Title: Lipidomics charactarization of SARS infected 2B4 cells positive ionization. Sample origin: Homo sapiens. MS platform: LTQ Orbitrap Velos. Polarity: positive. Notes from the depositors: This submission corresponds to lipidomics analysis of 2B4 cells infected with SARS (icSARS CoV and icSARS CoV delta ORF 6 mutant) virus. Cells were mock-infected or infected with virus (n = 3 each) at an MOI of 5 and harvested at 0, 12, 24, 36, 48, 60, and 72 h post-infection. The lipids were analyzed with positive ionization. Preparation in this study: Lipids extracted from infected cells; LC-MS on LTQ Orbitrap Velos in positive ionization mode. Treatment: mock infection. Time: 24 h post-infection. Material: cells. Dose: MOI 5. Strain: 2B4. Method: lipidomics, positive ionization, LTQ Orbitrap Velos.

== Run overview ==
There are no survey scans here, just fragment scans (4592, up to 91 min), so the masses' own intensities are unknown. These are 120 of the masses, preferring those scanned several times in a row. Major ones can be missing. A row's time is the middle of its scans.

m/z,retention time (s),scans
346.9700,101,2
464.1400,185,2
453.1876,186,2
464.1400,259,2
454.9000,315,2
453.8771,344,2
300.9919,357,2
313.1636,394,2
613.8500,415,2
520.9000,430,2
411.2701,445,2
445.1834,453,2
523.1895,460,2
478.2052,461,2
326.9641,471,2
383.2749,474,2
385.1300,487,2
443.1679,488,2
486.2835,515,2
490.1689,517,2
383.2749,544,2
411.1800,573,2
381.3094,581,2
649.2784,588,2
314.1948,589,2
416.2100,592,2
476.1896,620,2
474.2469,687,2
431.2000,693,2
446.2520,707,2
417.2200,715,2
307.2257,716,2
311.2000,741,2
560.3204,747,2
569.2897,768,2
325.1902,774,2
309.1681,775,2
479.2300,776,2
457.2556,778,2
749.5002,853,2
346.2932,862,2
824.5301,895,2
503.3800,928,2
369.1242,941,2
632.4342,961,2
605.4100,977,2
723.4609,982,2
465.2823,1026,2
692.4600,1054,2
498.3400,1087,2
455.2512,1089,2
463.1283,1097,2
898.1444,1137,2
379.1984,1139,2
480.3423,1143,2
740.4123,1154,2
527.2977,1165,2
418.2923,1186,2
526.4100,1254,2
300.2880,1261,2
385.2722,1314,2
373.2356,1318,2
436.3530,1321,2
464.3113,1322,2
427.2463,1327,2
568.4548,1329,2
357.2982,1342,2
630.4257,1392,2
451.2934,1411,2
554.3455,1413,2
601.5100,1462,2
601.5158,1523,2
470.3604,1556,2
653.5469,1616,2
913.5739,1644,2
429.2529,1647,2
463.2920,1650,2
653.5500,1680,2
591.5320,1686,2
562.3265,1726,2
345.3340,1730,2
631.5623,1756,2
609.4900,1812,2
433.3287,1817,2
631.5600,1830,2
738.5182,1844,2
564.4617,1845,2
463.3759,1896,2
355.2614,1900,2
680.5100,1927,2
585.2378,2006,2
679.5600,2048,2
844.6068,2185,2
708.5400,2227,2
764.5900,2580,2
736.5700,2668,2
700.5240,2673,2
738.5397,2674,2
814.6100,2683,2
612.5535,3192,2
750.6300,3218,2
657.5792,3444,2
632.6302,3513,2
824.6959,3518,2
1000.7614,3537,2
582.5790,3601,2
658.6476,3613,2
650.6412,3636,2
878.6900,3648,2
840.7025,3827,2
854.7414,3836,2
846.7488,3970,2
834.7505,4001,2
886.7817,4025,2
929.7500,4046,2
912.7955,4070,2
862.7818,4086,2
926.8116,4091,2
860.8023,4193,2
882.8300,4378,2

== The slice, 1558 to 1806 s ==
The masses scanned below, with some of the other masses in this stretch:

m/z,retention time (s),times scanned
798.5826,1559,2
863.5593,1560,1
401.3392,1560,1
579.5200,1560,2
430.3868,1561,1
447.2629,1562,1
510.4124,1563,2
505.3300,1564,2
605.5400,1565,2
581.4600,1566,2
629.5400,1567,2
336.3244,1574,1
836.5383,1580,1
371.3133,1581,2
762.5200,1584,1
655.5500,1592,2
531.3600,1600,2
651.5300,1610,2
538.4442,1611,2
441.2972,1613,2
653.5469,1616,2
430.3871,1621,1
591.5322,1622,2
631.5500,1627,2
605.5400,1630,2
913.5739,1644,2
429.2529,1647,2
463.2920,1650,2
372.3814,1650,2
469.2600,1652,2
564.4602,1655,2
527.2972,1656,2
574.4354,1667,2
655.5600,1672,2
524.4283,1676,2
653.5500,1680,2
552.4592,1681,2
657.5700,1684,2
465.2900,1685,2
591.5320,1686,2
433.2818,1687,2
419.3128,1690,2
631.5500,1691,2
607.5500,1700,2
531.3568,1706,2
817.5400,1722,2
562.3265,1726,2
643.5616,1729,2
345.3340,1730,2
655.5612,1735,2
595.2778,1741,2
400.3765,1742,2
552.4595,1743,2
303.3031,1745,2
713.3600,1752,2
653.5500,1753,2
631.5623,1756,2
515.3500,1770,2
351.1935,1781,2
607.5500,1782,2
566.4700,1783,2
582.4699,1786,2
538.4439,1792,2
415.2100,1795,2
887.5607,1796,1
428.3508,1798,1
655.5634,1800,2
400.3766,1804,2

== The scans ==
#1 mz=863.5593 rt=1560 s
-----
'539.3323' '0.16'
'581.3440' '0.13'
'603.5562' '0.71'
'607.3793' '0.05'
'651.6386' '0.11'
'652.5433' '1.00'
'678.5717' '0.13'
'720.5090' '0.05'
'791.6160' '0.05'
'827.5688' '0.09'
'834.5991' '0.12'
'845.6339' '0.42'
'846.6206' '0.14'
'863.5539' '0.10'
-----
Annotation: Ion formula probably C45H84O13P+. This scan alone may not settle the call.

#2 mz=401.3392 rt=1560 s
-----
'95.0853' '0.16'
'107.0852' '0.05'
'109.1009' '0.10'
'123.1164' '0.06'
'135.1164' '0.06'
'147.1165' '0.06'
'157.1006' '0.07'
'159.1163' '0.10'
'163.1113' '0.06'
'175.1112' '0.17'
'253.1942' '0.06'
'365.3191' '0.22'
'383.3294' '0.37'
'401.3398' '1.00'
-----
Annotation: Likely formula C27H44O2 ([M+H]+, ion C27H45O2+). Confidence 0.90. Likely class: Steroids and steroid derivatives.
Possible structures for C27H44O2 [M+H]+ (probability): CC(C)CCCC(C)C1CCC2C3CC(O)C4=CC(=O)CCC4(C)C3CCC12C 0.15; CC(C)CCCC(C)C1CCC2C3CCC45OC4C(=O)CCC5(C)C3CCC12C 0.08; CC(C)CCCC(C)C1CCC2C3C(O)CC4=CCC(=O)CC4(C)C3CCC12C 0.07; something else 0.70
Peak assignments: m/z 95.0853 C7H11+; m/z 107.0852 C8H11+; m/z 109.1009 C8H13+; m/z 123.1164 C9H15+; m/z 135.1164 C10H15+; m/z 147.1165 C11H15+; m/z 157.1006 C12H13+; m/z 159.1163 C12H15+; m/z 163.1113 C11H15O+; m/z 175.1112 C12H15O+; m/z 365.3191 C27H41+ loss of 2 H2O; m/z 383.3294 C27H43O+ loss of H2O; m/z 401.3398 C27H45O2+ precursor

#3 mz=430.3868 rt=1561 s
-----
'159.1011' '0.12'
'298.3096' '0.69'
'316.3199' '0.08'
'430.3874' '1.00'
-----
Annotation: Ion formula probably C25H52NO4+. Confidence 0.79.
Peak assignments: m/z 159.1011 C8H15O3+; m/z 298.3096 C19H40NO+; m/z 316.3199 C19H42NO2+; m/z 430.3874 C25H52NO4+ precursor

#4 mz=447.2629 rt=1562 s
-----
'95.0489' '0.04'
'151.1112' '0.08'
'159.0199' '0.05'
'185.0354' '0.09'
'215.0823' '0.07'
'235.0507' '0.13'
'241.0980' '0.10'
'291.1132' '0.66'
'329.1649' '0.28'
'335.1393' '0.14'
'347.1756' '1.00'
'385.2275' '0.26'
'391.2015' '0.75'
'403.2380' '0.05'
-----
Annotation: Ion formula probably C26H40O4P+. Confidence 0.56.
Peak assignments: m/z 95.0489 C6H7O+; m/z 151.1112 C10H15O+; m/z 159.0199 C6H8O3P+; m/z 185.0354 C8H10O3P+; m/z 215.0823 C10H16O3P+; m/z 235.0507 C12H12O3P+; m/z 241.0980 C12H18O3P+; m/z 291.1132 C16H20O3P+; m/z 335.1393 C18H24O4P+; m/z 347.1756 C20H28O3P+; m/z 391.2015 C22H32O4P+ loss of C4H8; m/z 403.2380 C24H36O3P+ loss of C2H4O

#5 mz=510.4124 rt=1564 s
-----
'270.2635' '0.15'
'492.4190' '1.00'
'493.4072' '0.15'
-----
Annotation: Ion formula probably C30H56NO5+. This scan alone may not settle the call. Much of the strong signal is not assigned to this ion.

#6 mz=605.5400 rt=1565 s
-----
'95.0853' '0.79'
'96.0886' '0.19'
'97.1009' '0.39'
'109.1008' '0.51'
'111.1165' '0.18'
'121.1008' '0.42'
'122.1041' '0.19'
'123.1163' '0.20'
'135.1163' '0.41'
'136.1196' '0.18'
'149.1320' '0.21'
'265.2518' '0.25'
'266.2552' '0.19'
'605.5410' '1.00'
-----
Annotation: Ion formula probably C39H71O4+.

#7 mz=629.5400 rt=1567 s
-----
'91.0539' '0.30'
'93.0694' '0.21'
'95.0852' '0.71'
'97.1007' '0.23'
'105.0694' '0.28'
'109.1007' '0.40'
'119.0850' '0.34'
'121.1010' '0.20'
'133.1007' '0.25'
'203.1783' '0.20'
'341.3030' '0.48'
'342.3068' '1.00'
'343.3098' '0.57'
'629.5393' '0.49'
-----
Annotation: Low-mass fragments fit 133.1007 C10H13+, 121.1010 C9H13+, 119.0850 C9H11+, 109.1007 C8H13+, 105.0694 C8H9+, 97.1007 C7H13+, 95.0852 C7H11+, 93.0694 C7H9+, 91.0539 C7H7+. Possible markers: 91.0539 (benzyl or tropylium).

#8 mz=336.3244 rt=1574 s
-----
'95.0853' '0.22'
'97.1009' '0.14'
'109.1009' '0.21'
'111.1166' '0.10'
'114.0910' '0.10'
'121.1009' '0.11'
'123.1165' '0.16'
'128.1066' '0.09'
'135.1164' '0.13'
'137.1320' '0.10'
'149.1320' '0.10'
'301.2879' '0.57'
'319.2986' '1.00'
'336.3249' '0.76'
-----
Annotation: The ion is C22H42NO+. Confidence 0.98.
Peak assignments: m/z 95.0853 C7H11+; m/z 97.1009 C7H13+; m/z 109.1009 C8H13+; m/z 111.1166 C8H15+; m/z 114.0910 C6H12NO+; m/z 121.1009 C9H13+; m/z 123.1165 C9H15+; m/z 128.1066 C7H14NO+; m/z 135.1164 C10H15+; m/z 137.1320 C10H17+; m/z 149.1320 C11H17+; m/z 301.2879 C22H37+ loss of H2O + NH3; m/z 319.2986 C22H39O+ loss of NH3; m/z 336.3249 C22H42NO+ precursor

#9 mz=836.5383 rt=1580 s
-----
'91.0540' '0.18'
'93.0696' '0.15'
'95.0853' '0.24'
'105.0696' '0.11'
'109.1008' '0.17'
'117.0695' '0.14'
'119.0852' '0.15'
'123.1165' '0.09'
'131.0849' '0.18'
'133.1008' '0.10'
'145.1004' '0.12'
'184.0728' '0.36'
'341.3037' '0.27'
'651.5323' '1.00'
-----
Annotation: Level 3: PS 40:6 | C46H78NO10P | [M+H]+.
Peak assignments: m/z 91.0540 C7H7+; m/z 93.0696 C7H9+; m/z 95.0853 C7H11+; m/z 105.0696 C8H9+; m/z 109.1008 C8H13+; m/z 117.0695 C9H9+; m/z 119.0852 C9H11+; m/z 123.1165 C9H15+; m/z 131.0849 C10H11+; m/z 133.1008 C10H13+; m/z 145.1004 C11H13+; m/z 341.3037 C21H41O3+

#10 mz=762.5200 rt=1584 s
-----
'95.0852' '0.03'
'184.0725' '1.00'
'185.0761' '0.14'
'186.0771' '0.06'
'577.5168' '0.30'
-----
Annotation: Likely formula C40H76NO10P ([M+H]+, ion C40H77NO10P+). Confidence 0.99.
Peak assignments: m/z 184.0725 C5H15NO4P+; m/z 577.5168 C37H69O4+

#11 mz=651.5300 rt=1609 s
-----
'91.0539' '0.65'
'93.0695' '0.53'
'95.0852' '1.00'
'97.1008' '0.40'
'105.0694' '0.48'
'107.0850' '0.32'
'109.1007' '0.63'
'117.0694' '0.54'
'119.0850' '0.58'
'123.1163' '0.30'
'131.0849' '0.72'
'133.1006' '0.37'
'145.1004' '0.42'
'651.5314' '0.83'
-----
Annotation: Likely formula C43H72O5 ([M+H-H2O]+, ion C43H71O4+). Confidence 0.95. Likely class: Glycerolipids.
Peak assignments: m/z 91.0539 C7H7+; m/z 93.0695 C7H9+; m/z 95.0852 C7H11+; m/z 97.1008 C7H13+; m/z 105.0694 C8H9+; m/z 107.0850 C8H11+; m/z 109.1007 C8H13+; m/z 117.0694 C9H9+; m/z 119.0850 C9H11+; m/z 123.1163 C9H15+; m/z 131.0849 C10H11+; m/z 133.1006 C10H13+; m/z 145.1004 C11H13+; m/z 651.5314 C43H71O4+ precursor

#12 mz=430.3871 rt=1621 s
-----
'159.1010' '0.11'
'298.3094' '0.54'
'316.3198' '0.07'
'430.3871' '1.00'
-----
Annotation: Ion formula probably C25H52NO4+. Confidence 0.79.
Peak assignments: m/z 159.1010 C8H15O3+; m/z 298.3094 C19H40NO+; m/z 316.3198 C19H42NO2+; m/z 430.3871 C25H52NO4+ precursor

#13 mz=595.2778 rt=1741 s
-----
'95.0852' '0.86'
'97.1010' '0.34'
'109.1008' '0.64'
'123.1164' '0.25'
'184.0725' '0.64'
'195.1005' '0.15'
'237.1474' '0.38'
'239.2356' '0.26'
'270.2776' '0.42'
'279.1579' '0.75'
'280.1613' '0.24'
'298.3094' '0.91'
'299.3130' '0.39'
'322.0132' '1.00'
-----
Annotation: Low-mass fragments fit 123.1164 C9H15+, 109.1008 C8H13+, 97.1010 C7H13+, 95.0852 C7H11+.

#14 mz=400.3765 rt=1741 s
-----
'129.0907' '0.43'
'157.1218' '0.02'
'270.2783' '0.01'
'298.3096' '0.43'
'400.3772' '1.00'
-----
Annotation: Ion formula probably C24H50NO3+. Confidence 0.71.
Peak assignments: m/z 129.0907 C7H13O2+; m/z 298.3096 C19H40NO+; m/z 400.3772 C24H50NO3+ precursor

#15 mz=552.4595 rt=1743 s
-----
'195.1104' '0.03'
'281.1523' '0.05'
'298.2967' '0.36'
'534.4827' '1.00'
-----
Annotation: Ion formula probably C33H62NO5+. This scan alone may not settle the call.

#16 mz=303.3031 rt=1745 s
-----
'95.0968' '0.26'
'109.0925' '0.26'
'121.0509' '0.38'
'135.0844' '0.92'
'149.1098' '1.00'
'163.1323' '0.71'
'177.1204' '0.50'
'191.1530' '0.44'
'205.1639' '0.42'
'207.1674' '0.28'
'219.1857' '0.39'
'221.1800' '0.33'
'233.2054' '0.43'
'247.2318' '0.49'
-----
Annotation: The ion is C22H39+. This scan alone may not settle the call. Much of the strong signal is not assigned to this ion.

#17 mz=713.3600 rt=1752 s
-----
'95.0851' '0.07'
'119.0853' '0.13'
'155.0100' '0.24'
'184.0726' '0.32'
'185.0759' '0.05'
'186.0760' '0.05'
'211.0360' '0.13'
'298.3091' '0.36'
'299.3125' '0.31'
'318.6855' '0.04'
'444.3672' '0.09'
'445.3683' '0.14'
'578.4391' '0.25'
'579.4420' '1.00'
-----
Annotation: Low-mass fragments fit 119.0853 C9H11+, 95.0851 C7H11+.

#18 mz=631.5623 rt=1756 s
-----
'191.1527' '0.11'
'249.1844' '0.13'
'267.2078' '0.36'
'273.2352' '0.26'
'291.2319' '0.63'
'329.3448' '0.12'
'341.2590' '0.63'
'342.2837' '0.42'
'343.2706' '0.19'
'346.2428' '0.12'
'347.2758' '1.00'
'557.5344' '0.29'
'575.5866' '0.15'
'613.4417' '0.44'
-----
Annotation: The ion is C41H75O4+. This scan alone may not settle the call.

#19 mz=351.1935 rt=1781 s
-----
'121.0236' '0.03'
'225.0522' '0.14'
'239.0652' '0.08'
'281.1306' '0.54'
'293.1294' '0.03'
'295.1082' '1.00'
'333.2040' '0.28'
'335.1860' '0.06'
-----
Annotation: The ion is C23H27O3+. This scan alone may not settle the call. Much of the strong signal is not assigned to this ion.

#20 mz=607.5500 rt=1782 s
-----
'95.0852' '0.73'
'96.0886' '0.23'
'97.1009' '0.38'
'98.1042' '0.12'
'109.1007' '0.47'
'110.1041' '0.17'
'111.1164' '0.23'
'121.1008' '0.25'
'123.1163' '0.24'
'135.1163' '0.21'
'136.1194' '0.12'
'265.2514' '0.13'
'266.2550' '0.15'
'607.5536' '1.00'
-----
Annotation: Low-mass fragments fit 135.1163 C10H15+, 123.1163 C9H15+, 121.1008 C9H13+, 111.1164 C8H15+, 109.1007 C8H13+, 97.1009 C7H13+, 95.0852 C7H11+.

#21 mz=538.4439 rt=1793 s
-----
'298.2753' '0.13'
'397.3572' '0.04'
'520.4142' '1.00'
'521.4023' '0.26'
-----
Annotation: Ion formula probably C32H60NO5+. This scan alone may not settle the call.

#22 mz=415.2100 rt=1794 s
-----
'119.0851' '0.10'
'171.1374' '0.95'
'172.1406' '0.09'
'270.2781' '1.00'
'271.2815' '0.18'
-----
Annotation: Low-mass fragments fit 171.1374 C10H19O2+, 119.0851 C9H11+.

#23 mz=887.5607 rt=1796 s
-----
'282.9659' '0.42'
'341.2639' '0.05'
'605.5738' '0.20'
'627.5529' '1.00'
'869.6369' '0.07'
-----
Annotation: Likely formula C47H83O13P ([M+H]+, ion C47H84O13P+). This scan alone may not settle the call. Confidence 0.74.
Peak assignments: m/z 627.5529 C38H75O6+

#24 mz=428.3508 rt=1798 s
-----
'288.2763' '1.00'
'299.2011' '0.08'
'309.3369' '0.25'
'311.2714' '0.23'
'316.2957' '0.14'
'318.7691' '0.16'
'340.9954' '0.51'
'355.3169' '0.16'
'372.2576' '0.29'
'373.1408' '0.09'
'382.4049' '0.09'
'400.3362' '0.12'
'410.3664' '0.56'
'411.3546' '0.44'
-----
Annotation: Ion formula probably C28H46NO2+. This scan alone may not settle the call. Much of the strong signal is not assigned to this ion.

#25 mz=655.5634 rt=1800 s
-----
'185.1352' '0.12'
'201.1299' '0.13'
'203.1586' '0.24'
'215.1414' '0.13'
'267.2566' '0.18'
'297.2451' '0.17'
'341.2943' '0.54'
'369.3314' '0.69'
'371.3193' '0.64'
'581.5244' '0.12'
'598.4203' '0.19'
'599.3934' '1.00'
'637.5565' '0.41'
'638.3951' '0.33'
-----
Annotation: Ion formula probably C43H75O4+. Much of the strong signal is not assigned to this ion.

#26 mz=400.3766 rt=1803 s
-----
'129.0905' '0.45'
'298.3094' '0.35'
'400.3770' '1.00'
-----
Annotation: Ion formula probably C24H50NO3+. Confidence 0.74.
Peak assignments: m/z 129.0905 C7H13O2+; m/z 298.3094 C19H40NO+; m/z 400.3770 C24H50NO3+ precursor

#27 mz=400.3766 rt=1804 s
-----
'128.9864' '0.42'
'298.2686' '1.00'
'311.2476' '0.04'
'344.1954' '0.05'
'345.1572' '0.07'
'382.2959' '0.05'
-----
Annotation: Ion formula probably C24H50NO3+. Much of the strong signal is not assigned to this ion.

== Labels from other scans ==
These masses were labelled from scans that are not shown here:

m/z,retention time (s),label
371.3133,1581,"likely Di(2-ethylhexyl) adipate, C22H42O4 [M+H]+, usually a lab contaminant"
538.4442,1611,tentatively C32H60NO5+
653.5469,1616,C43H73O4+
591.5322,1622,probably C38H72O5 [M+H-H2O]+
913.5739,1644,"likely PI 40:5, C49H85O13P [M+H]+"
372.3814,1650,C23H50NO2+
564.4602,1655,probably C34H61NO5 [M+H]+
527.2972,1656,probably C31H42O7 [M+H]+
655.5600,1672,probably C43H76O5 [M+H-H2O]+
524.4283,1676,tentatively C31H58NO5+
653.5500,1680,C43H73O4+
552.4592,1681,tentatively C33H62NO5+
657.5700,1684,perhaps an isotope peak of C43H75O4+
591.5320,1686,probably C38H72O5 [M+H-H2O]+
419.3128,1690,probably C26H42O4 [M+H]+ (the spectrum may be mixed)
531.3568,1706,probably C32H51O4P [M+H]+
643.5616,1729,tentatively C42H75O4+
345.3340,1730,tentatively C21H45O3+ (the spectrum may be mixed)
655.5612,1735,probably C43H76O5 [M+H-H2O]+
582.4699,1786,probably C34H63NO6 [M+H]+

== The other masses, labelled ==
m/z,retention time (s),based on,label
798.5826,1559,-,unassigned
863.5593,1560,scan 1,tentatively C45H84O13P+
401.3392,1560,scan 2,probably C27H44O2 [M+H]+
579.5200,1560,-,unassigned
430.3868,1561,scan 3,tentatively C25H52NO4+
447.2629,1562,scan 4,tentatively C26H40O4P+
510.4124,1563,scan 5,tentatively C30H56NO5+ (the spectrum may be mixed)
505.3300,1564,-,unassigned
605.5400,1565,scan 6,perhaps an isotope peak of C39H71O4+
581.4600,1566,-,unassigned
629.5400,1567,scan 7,unassigned
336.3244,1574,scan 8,C22H42NO+
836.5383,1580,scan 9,"PS 40:6, C46H78NO10P [M+H]+"
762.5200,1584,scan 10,probably C40H76NO10P [M+H]+
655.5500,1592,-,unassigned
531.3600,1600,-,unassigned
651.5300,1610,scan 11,probably C43H72O5 [M+H-H2O]+
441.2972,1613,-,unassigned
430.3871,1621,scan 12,tentatively C25H52NO4+
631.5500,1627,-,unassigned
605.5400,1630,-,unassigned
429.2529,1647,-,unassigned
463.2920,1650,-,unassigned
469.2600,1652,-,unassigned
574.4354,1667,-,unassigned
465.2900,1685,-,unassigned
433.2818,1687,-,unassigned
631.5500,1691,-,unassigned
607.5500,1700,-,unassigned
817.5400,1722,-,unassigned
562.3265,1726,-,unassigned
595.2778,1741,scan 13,unassigned
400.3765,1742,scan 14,tentatively C24H50NO3+
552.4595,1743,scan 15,tentatively C33H62NO5+
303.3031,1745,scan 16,probably C22H39+ (the spectrum may be mixed)
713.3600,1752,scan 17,unassigned
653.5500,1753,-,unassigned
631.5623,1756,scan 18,probably C41H75O4+
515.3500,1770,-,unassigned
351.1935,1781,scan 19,probably C23H27O3+ (the spectrum may be mixed)
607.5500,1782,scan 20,unassigned
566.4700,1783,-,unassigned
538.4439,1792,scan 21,tentatively C32H60NO5+
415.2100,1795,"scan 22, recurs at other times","unassigned (perhaps background, or a peak's tail)"
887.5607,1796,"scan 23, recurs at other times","probably C47H83O13P [M+H]+ (perhaps background, or a peak's tail)"
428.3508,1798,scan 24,tentatively C28H46NO2+ (the spectrum may be mixed)
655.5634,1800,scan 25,tentatively C43H75O4+ (the spectrum may be mixed)
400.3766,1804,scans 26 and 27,tentatively C24H50NO3+